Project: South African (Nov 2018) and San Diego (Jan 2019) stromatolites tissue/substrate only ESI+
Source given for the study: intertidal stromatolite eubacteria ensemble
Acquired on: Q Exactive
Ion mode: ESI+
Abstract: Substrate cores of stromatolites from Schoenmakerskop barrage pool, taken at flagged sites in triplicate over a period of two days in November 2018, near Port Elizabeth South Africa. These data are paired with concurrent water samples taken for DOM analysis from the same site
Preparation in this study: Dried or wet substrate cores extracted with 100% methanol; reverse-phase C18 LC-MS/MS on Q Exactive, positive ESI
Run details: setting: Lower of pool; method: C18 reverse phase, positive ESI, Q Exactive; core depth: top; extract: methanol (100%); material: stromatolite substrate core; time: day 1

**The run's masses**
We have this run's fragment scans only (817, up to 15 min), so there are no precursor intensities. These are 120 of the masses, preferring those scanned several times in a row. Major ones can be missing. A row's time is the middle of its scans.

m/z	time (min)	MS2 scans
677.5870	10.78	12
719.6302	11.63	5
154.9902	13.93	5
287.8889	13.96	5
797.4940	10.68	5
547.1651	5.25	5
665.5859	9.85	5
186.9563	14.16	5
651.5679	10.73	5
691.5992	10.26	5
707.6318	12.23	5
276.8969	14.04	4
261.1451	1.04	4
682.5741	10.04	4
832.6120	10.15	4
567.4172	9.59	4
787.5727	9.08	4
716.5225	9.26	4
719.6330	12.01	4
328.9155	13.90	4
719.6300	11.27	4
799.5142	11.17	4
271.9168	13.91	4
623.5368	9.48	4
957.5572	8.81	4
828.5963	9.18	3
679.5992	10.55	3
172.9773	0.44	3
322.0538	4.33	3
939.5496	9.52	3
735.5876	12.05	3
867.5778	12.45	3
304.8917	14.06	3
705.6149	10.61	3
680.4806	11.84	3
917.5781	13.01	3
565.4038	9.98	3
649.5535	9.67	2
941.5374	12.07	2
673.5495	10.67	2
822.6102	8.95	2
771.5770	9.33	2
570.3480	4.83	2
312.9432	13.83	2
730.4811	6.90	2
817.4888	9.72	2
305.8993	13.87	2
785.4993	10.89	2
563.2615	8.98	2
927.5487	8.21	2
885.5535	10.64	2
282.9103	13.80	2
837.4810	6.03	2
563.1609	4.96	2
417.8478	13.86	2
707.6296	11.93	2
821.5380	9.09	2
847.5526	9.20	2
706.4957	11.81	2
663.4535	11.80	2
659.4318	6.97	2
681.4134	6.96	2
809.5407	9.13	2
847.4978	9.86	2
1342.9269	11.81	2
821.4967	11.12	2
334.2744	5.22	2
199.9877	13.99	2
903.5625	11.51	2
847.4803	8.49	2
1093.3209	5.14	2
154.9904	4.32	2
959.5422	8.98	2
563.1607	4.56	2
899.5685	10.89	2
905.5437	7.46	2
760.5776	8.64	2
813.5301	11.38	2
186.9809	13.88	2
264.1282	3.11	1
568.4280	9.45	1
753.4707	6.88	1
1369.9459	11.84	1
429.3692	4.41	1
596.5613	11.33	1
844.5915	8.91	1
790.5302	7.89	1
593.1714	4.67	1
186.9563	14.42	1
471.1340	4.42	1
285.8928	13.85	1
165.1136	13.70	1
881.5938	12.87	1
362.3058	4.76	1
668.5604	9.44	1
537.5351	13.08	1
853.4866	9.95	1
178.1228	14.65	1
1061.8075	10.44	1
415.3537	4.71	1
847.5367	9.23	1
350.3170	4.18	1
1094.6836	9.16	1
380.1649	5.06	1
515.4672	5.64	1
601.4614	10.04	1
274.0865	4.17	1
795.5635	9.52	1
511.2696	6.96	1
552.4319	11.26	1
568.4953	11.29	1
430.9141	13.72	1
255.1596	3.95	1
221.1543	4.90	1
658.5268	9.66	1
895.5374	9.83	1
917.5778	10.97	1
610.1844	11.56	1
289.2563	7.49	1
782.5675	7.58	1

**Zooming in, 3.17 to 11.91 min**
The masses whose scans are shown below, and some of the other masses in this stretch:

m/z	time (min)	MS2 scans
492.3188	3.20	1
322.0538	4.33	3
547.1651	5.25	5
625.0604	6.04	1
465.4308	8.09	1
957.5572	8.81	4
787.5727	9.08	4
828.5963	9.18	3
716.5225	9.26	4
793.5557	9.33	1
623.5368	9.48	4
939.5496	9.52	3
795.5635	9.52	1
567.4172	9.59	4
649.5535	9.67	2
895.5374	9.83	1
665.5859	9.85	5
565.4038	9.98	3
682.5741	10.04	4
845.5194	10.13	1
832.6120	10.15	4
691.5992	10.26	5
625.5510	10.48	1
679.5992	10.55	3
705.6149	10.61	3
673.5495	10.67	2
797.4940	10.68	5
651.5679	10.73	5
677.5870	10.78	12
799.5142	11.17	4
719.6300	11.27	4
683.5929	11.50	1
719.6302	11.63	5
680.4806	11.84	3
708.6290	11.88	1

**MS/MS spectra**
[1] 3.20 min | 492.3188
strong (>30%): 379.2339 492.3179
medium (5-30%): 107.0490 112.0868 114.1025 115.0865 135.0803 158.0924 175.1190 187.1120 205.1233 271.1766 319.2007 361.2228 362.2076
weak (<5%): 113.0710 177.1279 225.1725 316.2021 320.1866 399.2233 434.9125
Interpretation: Ranked ion formulas (unconfirmed): C25H42N5O5+, score 0.09. By mass alone: 158.0924 C6H12N3O2+, 115.0865 C5H11N2O+, 114.1025 C5H12N3+, 112.0868 C5H10N3+.

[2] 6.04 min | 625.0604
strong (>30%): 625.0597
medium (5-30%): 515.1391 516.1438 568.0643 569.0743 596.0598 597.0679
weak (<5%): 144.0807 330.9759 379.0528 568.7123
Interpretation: Precursor loses CO to 597.0679. By mass alone: 144.0807 C10H10N+.

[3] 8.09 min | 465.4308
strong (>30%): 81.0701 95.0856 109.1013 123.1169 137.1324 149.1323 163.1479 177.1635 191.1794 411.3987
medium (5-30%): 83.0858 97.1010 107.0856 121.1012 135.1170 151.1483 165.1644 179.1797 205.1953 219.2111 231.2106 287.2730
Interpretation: Ion C30H57O3+, likely [M+H]+ of C30H56O3; structure open.
Peaks: 81.0701: C6H9+; 83.0858: C6H11+; 95.0856: C7H11+; 97.1010: C7H13+; 107.0856: C8H11+; 109.1013: C8H13+; 121.1012: C9H13+; 123.1169: C9H15+; 135.1170: C10H15+; 137.1324: C10H17+; 149.1323: C11H17+; 151.1483: C11H19+; 163.1479: C12H19+; 165.1644: C12H21+; 177.1635: C13H21+; 179.1797: C13H23+; 191.1794: C14H23+; 205.1953: C15H25+; 219.2111: C16H27+; 231.2106: C17H27+; 411.3987: C30H51+ (loss of 3 H2O)

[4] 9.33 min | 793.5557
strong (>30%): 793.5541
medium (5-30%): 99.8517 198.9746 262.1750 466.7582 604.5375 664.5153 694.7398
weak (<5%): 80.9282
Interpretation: Ion C42H78N2NaO10+, likely [M+Na]+ of C42H78N2O10; structure open. Another ion of the same compound would help confirm this.

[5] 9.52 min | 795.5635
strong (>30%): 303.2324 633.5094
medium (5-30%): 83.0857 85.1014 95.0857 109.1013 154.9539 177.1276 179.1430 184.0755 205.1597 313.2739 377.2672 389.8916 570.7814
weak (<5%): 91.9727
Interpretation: Precursor loses C6H10O5 to 633.5094. By mass alone: 109.1013 C8H13+, 95.0857 C7H11+, 85.1014 C6H13+, 83.0857 C6H11+.

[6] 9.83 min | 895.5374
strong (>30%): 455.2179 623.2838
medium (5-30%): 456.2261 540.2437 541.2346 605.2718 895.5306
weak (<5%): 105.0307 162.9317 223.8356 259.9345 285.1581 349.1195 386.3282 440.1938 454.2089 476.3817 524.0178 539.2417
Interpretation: Ion C54H72N4NaO6+, likely [M+Na]+ of C54H72N4O6; structure open. Class: Tetrapyrroles and derivatives. Another ion of the same compound would help confirm this.
Peaks: 540.2437: C36H32N2O3+•; 605.2718: C34H38N4NaO5+; 895.5306: C54H72N4NaO6+ precursor

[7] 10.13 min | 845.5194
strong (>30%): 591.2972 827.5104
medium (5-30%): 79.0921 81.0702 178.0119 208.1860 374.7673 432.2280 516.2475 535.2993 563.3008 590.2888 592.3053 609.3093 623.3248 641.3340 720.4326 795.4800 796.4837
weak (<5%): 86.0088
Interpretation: Precursor loses H2O to 827.5104. By mass alone: 81.0702 C6H9+.

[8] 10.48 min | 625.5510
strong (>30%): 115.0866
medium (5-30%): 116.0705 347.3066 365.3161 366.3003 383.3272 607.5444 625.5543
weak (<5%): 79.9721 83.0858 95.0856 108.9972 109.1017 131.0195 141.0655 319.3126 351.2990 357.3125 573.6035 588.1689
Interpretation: Ion C37H73N2O5+, likely [M+H]+ of C37H72N2O5; structure open. Class: Carboxylic acids and derivatives.
Possible structures for C37H72N2O5 [M+H]+ (probability): Ornithine-containing lipid, CC(C)CCCCCCCCCCCC(=O)OC(CCCCCCCCCCCC(C)C)CC(=O)NC(CCCN)C(=O)O (0.14); CCCCCCCCCCCCCCCC(=O)OC(CCCCCCCC)CCCCCCC(=O)NC(CCCN)C(=O)O (0.04); something else (0.82)
Peaks: 95.0856: C7H11+; 115.0866: C5H11N2O+; 116.0705: C5H10NO2+; 365.3161: C22H41N2O2+; 366.3003: C22H40NO3+; 383.3272: C22H43N2O3+; 607.5444: C37H71N2O4+ (loss of H2O); 625.5543: C37H73N2O5+ precursor

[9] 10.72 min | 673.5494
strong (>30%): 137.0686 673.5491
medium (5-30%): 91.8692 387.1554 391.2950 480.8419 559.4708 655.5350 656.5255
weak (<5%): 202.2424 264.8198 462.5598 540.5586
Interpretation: Ion C39H74N2NaO5+, likely [M+Na]+ of C39H74N2O5; structure open. Class: Carboxylic acids and derivatives.
Possible structures for C39H74N2O5 [M+Na]+ (probability): CCCCCCCCC=CCCCCCCCC(=O)OC(CCCCCCCC)CCCCCCC(=O)NC(CCCN)C(=O)O (0.18); CCCCCCCCC=CCCCCCCCC(=O)OC(CCCCCCC)CCCCCCCC(=O)NC(CCCN)C(=O)O (in silico) (0.03); something else (0.79)
Peaks: 137.0686: C5H10N2NaO+; 655.5350: C39H72N2NaO4+ (loss of H2O); 656.5255: C39H71NNaO5+ (loss of NH3); 673.5491: C39H74N2NaO5+ precursor

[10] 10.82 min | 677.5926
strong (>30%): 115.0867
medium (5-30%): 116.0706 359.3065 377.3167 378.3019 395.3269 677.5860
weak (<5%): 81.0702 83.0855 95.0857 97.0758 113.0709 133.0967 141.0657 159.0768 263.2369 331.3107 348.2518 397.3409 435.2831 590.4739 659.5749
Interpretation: By mass alone: 116.0706 C5H10NO2+, 115.0867 C5H11N2O+.

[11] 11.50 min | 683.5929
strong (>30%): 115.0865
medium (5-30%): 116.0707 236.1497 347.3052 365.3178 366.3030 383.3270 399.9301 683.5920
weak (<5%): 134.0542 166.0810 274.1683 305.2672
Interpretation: Ion C40H79N2O6+, likely [M+H]+ of C40H78N2O6; structure open. Class: Carboxylic acids and derivatives. This scan alone may not settle the call.
Peaks: 115.0865: C5H11N2O+; 116.0707: C5H10NO2+; 236.1497: C10H22NO5+; 305.2672: C17H37O4+; 347.3052: C22H39N2O+; 365.3178: C22H41N2O2+; 383.3270: C22H43N2O3+; 683.5920: C40H79N2O6+ precursor

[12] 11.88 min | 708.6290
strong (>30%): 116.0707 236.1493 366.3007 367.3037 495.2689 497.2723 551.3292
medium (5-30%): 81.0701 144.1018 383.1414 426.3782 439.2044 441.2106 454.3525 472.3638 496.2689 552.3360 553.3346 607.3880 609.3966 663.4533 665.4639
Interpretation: By mass alone: 116.0707 C5H10NO2+, 81.0701 C6H9+.

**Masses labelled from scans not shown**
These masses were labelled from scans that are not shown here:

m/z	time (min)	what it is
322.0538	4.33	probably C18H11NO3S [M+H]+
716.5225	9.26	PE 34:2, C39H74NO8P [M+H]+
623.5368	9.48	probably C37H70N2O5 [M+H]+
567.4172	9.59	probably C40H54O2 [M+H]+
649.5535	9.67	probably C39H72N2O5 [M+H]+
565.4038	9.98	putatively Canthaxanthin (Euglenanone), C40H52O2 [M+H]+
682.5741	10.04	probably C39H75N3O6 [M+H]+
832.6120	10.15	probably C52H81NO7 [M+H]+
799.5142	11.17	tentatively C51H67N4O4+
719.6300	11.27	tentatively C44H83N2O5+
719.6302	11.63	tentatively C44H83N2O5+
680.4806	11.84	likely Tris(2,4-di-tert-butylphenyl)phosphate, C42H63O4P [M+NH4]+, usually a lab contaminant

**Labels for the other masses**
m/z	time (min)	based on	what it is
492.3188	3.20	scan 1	not assigned
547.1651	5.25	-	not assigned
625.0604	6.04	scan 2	not assigned
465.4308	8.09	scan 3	probably C30H56O3 [M+H]+
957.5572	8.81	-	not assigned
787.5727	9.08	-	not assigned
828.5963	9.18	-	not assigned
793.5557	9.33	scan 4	probably C42H78N2O10 [M+Na]+
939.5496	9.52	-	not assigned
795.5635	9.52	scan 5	not assigned
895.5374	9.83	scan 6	probably C54H72N4O6 [M+Na]+
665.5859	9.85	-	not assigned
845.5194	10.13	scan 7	not assigned
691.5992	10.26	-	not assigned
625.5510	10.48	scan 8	probably C37H72N2O5 [M+H]+
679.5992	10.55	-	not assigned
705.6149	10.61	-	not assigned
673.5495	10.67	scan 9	probably C39H74N2O5 [M+Na]+
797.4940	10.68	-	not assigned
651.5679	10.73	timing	probably [M+H]+ of the molecule that gives 673.5495 (C39H74N2O5)
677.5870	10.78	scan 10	not assigned
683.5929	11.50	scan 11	probably C40H78N2O6 [M+H]+
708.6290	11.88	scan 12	not assigned

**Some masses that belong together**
- At 10.67 min, 2 masses probably come from one molecule, C39H74N2O5: 673.5495 [M+Na]+ and 651.5679 [M+H]+.